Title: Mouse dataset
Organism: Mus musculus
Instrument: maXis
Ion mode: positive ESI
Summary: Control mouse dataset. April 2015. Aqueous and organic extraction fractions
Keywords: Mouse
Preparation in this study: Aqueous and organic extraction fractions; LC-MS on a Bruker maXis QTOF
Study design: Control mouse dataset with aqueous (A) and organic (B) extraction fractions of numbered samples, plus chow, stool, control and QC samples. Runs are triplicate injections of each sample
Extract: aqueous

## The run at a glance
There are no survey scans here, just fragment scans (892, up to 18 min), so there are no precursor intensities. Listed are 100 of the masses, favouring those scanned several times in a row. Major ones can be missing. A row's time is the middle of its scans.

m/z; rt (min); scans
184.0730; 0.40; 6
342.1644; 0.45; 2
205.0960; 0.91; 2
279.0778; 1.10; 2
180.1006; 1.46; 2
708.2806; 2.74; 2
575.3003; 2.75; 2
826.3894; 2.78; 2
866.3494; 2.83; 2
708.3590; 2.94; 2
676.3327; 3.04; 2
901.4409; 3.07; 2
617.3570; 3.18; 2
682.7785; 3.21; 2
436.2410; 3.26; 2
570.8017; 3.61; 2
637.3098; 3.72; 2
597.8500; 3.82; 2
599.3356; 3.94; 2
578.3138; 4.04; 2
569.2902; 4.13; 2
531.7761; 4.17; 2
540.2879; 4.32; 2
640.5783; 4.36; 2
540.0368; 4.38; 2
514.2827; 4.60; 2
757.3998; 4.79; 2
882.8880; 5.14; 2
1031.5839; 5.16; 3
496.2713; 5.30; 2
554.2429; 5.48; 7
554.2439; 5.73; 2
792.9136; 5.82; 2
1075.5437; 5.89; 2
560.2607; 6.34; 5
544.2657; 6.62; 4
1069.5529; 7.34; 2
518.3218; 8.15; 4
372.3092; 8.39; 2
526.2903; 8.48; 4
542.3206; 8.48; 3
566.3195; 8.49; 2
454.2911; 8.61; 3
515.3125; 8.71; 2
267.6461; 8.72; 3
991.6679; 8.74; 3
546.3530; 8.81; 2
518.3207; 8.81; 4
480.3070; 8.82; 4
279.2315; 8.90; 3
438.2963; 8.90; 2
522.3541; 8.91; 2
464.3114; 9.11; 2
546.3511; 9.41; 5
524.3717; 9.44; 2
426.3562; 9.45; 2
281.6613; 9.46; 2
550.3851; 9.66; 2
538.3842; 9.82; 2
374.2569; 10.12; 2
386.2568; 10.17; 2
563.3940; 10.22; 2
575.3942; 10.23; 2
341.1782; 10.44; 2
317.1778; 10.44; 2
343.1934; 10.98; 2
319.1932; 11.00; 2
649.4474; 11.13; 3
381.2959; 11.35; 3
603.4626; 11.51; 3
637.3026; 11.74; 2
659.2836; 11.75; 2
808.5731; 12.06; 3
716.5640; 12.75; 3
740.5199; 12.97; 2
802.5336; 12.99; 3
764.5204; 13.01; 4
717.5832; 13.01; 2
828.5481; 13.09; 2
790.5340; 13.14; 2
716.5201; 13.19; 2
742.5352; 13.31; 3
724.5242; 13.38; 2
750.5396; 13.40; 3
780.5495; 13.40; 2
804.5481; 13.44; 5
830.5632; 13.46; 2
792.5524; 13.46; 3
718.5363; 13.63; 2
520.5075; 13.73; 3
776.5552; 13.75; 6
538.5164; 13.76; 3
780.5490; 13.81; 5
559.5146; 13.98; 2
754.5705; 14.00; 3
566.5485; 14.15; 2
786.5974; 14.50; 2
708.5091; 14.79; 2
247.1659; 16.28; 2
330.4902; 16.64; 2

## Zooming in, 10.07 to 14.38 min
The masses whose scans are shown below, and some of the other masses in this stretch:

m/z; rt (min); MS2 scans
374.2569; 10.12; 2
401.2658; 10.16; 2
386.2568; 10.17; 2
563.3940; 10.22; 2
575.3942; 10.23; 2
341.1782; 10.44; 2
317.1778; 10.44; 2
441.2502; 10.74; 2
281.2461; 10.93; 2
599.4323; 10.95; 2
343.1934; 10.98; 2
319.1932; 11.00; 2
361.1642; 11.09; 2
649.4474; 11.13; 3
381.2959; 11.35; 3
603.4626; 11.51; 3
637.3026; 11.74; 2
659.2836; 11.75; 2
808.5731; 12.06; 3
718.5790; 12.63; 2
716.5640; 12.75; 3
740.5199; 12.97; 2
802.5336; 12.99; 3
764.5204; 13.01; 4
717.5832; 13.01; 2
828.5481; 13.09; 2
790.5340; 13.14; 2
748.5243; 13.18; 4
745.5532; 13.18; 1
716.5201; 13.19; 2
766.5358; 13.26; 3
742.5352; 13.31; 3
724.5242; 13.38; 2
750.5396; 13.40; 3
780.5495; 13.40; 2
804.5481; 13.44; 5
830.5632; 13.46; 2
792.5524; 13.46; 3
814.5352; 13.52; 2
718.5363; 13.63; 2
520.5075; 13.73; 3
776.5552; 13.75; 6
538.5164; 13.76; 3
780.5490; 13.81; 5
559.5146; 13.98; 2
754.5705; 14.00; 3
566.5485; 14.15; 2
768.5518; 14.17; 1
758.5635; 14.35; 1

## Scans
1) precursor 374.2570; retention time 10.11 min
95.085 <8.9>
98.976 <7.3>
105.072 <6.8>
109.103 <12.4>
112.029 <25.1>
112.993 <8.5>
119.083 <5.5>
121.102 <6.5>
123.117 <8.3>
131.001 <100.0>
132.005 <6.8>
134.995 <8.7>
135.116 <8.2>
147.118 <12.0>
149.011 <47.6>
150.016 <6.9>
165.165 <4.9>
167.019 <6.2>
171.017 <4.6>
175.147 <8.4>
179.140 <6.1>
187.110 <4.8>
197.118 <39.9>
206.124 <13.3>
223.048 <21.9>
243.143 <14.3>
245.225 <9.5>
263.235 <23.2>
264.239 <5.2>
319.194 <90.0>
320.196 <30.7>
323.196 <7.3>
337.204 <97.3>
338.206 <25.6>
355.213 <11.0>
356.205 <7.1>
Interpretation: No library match. No confident formula. By mass alone: 135.116 C10H15+, 123.117 C9H15+, 95.085 C7H11+.

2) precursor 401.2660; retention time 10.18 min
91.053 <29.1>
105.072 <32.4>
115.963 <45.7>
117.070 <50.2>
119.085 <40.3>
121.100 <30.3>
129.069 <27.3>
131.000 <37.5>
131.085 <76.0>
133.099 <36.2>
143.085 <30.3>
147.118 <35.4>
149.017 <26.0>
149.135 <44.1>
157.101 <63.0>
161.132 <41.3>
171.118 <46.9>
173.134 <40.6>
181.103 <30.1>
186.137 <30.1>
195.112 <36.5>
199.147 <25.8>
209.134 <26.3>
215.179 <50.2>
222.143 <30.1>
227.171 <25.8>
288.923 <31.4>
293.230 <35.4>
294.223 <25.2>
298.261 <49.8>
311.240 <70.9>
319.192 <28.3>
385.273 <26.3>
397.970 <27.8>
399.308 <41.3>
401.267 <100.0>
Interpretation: Ion formula C25H37O4+; adduct and structure open.

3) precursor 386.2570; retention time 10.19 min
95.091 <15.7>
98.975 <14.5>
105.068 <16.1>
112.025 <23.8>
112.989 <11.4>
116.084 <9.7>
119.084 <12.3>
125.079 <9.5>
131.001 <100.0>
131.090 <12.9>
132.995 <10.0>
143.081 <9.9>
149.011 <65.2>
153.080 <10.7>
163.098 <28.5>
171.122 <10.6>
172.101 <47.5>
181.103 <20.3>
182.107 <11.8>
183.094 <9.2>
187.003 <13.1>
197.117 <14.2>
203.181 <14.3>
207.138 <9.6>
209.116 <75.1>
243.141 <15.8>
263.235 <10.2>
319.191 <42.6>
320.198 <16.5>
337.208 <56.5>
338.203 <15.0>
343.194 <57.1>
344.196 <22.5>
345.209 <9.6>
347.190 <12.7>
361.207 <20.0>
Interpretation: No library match. No confident formula.

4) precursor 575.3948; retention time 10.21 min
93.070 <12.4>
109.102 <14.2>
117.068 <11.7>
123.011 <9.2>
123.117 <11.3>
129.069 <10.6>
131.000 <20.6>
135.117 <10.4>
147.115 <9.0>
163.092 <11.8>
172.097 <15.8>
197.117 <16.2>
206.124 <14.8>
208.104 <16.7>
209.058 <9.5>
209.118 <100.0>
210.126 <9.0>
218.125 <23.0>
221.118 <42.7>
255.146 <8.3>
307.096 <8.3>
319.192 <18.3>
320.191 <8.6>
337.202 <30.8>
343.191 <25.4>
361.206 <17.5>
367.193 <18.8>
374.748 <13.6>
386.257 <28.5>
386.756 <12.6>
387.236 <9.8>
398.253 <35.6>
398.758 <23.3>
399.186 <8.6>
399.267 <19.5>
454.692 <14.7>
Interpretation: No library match. No confident formula. By mass alone: 135.117 C10H15+, 129.069 C10H9+, 123.117 C9H15+, 93.070 C7H9+.

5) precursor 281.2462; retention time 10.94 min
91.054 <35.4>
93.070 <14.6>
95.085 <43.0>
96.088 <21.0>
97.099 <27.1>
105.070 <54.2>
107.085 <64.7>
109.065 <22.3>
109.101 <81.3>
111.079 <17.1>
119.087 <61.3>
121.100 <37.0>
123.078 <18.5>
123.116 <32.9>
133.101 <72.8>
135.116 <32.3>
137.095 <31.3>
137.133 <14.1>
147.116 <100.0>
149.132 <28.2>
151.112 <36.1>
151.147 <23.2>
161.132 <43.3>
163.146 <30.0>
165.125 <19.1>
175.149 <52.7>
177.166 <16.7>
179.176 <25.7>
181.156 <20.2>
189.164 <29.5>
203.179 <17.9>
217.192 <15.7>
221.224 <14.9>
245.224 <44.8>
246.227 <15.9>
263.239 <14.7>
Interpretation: Ion formula C18H33O2+; adduct and structure open. A better scan would help confirm this. Estimated probability 0.98.
Assigned peaks: 203.179: C15H23+; 151.147: C11H19+; 151.112: C10H15O+; 149.132: C11H17+; 147.116: C11H15+; 137.133: C10H17+; 137.095: C9H13O+; 135.116: C10H15+; 133.101: C10H13+; 123.116: C9H15+; 109.101: C8H13+; 109.065: C7H9O+; 107.085: C8H11+; 105.070: C8H9+; 95.085: C7H11+; 93.070: C7H9+; 91.054: C7H7+

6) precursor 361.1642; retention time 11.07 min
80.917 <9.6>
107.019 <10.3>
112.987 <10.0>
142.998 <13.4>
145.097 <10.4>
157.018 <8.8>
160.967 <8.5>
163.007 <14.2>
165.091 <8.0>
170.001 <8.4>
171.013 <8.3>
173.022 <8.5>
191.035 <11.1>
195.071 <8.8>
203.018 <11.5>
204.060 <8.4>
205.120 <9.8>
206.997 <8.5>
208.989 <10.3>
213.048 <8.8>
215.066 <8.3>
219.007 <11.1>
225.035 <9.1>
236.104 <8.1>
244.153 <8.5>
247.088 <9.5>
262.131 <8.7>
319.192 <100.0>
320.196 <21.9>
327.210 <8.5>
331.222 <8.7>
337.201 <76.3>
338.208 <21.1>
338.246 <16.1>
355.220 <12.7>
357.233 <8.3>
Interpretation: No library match. No confident formula. By mass alone: 165.091 C10H13O2+, 145.097 C6H13N2O2+, 142.998 C5H3O5+.

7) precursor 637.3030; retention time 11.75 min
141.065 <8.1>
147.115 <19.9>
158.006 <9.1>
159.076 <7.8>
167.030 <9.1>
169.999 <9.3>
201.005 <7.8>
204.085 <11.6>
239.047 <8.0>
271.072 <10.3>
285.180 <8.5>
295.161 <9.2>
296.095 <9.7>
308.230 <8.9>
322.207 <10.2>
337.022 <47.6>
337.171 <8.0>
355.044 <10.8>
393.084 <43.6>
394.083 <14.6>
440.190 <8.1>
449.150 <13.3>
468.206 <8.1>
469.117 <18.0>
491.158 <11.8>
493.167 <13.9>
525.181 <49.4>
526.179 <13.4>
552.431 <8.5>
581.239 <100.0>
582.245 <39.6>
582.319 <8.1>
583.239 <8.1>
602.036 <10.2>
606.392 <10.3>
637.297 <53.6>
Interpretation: Tentative composition C23H46N6NaO13+. A better scan would help confirm this. Estimated probability 0.75.
Chance of each structure for C23H46N6O13 [M+Na]+: Neomycin, NCC1OC(OC2C(CO)OC(OC3C(O)C(N)CC(N)C3OC3OC(CN)C(O)C(O)C3N)C2O)C(N)C(O)C1O, p=0.19; none of these, p=0.81
Assigned peaks: 637.297: C23H46N6NaO13+ (precursor); 581.239: C19H38N6NaO13+; 491.158: C16H28N4NaO12+; 449.150: C14H26N4NaO11+; 159.076: C6H11N2O3+; 141.065: C6H9N2O2+

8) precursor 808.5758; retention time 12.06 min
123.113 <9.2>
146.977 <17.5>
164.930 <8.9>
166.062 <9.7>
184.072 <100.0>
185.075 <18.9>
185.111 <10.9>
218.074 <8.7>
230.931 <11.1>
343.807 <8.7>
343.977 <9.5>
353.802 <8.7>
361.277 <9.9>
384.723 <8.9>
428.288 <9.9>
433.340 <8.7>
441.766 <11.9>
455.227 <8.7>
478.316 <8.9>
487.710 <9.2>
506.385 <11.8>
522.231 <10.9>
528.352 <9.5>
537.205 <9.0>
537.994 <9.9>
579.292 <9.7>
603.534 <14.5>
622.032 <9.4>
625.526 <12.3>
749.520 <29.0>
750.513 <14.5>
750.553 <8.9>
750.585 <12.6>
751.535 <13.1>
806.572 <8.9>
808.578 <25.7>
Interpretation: Tentative composition C44H84NNaO8P+. A better scan would help confirm this. Estimated probability 0.59.
Assigned peaks: 750.513: C41H76NaO8P+•; 428.288: C21H44NNaO4P+

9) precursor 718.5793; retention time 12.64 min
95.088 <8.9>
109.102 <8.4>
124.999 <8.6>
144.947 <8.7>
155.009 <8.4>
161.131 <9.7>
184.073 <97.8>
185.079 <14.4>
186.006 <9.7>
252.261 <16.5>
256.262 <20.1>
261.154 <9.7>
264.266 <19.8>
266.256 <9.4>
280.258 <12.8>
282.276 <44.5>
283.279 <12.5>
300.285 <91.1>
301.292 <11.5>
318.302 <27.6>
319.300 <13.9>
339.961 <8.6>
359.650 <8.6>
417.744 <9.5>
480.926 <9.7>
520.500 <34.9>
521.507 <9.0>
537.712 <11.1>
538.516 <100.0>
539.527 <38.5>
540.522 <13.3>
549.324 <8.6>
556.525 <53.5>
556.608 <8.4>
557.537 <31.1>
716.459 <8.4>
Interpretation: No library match. No confident formula. Neutral losses: C6H10O5 to 556.525, C6H12O6 to 538.516. By mass alone: 161.131 C12H17+.

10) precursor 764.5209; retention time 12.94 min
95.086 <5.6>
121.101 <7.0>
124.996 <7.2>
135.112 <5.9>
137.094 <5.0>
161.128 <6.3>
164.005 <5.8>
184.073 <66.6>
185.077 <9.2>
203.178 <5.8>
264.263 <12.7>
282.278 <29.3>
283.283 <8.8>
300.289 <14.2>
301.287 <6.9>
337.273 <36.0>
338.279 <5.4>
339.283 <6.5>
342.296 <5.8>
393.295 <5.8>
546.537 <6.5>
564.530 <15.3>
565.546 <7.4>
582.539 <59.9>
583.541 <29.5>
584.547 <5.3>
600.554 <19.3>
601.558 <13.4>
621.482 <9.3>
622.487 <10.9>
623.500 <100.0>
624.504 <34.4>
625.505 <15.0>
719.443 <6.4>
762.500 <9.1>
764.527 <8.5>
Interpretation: Ion formula C43H75NO8P+; adduct and structure open.

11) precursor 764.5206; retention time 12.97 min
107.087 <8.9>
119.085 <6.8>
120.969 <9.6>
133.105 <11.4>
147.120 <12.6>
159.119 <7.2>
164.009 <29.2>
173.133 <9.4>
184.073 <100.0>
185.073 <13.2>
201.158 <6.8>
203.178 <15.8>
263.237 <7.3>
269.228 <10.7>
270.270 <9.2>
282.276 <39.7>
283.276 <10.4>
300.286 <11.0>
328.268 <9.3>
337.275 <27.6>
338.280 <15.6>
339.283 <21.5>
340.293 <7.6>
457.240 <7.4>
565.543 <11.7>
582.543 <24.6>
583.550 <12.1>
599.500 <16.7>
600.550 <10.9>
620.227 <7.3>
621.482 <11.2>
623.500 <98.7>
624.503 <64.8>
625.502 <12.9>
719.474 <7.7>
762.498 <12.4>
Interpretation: Ion formula C43H75NO8P+; adduct and structure open.

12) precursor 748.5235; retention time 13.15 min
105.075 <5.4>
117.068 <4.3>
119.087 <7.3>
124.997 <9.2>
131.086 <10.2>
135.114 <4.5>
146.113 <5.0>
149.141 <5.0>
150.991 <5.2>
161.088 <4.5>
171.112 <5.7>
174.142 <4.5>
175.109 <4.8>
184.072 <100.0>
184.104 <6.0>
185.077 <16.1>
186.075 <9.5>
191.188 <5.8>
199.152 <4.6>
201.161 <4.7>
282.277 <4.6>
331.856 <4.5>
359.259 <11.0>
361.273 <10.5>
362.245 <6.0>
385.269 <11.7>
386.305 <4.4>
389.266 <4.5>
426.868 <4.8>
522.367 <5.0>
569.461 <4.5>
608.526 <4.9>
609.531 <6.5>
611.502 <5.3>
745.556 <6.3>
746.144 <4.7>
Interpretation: C43H75NO7P+; most likely C43H74NO7P as [M+H]+. No structure assigned. Estimated probability 0.70. Likely class: Glycerophospholipids.
Assigned peaks: 522.367: C30H53NO4P+; 389.266: C24H37O4+; 386.305: C25H40NO2+; 385.269: C18H42O6P+; 361.273: C23H37O3+; 282.277: C18H36NO+; 184.072: C5H15NO4P+; 131.086: C10H11+

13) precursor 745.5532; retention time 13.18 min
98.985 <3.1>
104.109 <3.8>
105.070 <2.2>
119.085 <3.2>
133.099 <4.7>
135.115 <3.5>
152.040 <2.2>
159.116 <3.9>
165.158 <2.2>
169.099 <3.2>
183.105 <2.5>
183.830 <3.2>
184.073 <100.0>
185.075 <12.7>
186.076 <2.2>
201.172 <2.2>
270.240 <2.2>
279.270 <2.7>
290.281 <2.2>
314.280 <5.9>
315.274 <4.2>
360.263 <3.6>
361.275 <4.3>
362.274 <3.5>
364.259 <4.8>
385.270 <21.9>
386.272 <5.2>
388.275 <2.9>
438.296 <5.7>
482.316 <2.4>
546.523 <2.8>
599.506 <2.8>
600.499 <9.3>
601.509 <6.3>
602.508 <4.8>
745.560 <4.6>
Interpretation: Tentative composition C41H79NO8P+.

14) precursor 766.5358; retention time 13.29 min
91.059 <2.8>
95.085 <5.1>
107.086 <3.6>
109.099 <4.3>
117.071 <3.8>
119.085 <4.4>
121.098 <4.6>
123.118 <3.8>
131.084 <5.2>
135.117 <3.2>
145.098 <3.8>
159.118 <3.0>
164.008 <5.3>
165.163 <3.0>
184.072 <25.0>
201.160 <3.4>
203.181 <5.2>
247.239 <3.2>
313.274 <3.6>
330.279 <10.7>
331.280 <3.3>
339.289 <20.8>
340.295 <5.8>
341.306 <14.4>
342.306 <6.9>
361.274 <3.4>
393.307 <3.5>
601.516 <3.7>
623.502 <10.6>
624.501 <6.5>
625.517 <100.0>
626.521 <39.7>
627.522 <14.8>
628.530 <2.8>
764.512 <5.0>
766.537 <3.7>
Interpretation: Ion formula C43H77NO8P+; adduct and structure open. Estimated probability 0.96. Likely class: Glycerophospholipids. A better scan would help confirm this.
Assigned peaks: 766.537: C43H77NO8P+ (precursor); 625.517: C41H69O4+; 341.306: C21H41O3+; 339.289: C21H39O3+; 330.279: C22H36NO+; 184.072: C5H15NO4P+; 131.084: C10H11+; 119.085: C9H11+; 95.085: C7H11+

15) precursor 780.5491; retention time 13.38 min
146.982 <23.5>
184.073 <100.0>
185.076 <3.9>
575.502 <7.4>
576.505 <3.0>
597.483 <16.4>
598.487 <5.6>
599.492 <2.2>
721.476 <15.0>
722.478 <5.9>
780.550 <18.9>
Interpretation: Tentative composition C42H80NNaO8P+. Estimated probability 0.62. Likely class: Glycerophospholipids.
Assigned peaks: 780.550: C42H80NNaO8P+ (precursor); 721.476: C39H71NaO8P+; 146.982: C2H5NaO4P+

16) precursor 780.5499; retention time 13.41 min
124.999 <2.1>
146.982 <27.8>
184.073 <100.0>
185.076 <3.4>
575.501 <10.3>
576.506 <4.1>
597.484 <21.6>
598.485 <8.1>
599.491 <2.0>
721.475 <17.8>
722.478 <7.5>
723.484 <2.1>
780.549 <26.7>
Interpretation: Tentative composition C42H80NNaO8P+. Estimated probability 0.62. Likely class: Glycerophospholipids.
Assigned peaks: 780.549: C42H80NNaO8P+ (precursor); 721.475: C39H71NaO8P+; 146.982: C2H5NaO4P+

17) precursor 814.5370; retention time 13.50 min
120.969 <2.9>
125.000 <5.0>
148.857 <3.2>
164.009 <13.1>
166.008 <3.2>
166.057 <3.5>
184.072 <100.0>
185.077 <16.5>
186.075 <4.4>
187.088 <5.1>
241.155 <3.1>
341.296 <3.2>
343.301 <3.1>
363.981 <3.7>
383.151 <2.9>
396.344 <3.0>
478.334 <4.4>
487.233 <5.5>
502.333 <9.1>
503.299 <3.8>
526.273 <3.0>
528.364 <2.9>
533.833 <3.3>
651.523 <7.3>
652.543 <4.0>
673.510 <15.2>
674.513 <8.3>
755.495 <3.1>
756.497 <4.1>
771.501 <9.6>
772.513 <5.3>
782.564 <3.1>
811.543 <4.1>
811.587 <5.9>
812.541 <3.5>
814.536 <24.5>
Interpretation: Tentative composition C47H77NO8P+. A better scan would help confirm this. Estimated probability 0.78.
Assigned peaks: 814.536: C47H77NO8P+ (precursor); 756.497: C44H71NO7P+; 184.072: C5H15NO4P+; 125.000: C2H6O4P+

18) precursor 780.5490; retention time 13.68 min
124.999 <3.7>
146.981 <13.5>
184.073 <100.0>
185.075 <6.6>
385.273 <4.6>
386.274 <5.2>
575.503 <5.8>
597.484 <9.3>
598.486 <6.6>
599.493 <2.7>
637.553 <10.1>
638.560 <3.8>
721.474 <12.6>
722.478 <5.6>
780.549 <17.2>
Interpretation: Tentative composition C42H80NNaO8P+. Estimated probability 0.62. Likely class: Glycerophospholipids.
Assigned peaks: 780.549: C42H80NNaO8P+ (precursor); 721.474: C39H71NaO8P+; 385.273: C25H37O3+; 146.981: C2H5NaO4P+

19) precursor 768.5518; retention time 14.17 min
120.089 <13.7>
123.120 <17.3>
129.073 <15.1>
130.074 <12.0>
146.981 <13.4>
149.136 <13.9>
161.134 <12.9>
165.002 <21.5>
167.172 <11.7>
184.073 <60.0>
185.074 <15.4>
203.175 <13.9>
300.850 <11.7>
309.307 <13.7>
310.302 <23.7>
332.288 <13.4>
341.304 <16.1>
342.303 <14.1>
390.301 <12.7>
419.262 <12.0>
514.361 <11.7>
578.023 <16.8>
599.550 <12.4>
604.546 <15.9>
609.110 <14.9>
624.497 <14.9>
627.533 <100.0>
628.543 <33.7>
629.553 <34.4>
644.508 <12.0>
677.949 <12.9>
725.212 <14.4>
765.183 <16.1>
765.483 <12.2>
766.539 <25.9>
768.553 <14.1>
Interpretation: Ion formula C43H79NO8P+; adduct and structure open.

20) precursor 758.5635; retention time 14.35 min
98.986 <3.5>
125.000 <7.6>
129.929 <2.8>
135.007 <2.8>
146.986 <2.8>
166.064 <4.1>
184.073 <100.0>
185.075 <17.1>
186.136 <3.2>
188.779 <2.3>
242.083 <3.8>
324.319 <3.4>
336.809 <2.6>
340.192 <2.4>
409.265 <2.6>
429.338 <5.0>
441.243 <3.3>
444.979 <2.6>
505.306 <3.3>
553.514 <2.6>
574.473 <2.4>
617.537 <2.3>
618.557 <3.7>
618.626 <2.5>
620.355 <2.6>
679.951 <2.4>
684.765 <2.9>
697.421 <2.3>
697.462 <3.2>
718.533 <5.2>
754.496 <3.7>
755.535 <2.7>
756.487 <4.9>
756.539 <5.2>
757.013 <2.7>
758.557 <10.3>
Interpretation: C42H81NO8P+; most likely C42H80NO8P as [M+H]+. No structure assigned. Estimated probability 0.76. Likely class: Glycerophospholipids.
Assigned peaks: 718.533: C39H77NO8P+; 184.073: C5H15NO4P+; 166.064: C12H8N+; 125.000: C2H6O4P+

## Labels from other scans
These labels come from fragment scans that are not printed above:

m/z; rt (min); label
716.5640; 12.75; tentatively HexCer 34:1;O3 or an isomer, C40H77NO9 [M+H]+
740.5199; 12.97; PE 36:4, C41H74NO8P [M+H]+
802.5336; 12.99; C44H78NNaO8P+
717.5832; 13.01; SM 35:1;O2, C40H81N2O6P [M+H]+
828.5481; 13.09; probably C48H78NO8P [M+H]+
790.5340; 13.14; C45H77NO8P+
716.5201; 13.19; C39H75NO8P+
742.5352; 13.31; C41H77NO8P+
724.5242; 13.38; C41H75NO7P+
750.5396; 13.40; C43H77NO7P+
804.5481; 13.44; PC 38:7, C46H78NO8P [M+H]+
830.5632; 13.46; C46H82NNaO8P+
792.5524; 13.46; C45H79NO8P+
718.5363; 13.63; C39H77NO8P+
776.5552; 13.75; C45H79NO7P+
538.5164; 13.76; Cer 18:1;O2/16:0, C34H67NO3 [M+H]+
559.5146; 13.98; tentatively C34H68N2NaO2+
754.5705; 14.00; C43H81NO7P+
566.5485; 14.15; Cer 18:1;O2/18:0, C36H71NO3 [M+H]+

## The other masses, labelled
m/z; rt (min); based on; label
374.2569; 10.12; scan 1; unassigned
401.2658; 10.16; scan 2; probably C25H37O4+
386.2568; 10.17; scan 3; unassigned
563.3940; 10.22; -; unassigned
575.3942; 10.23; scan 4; unassigned
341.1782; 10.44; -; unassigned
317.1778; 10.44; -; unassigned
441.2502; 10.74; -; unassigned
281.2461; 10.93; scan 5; probably C18H33O2+
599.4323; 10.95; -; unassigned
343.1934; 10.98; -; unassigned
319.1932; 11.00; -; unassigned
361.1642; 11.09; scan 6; unassigned
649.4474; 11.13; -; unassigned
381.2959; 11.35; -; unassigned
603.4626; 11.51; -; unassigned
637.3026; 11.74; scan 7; tentatively C23H46N6NaO13+
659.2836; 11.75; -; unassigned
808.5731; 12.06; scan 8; tentatively C44H84NNaO8P+
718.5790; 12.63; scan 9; unassigned
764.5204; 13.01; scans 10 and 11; probably C43H75NO8P+
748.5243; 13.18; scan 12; probably C43H74NO7P [M+H]+
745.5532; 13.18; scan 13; perhaps an isotope peak of C41H79NO8P+
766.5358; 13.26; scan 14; probably C43H77NO8P+
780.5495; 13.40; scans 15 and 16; tentatively C42H80NNaO8P+
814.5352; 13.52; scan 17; tentatively C47H77NO8P+
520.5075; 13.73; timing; probably [M+H-H2O]+ of the molecule that gives 538.5164 (Cer 18:1;O2/16:0)
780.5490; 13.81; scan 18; tentatively C42H80NNaO8P+
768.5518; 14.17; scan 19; probably C43H79NO8P+
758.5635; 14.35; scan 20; probably C42H80NO8P [M+H]+

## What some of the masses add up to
- At 13.76 min, 2 masses probably come from one molecule, Cer 18:1;O2/16:0 (C34H67NO3): 538.5164 [M+H]+ and 520.5075 [M+H-H2O]+.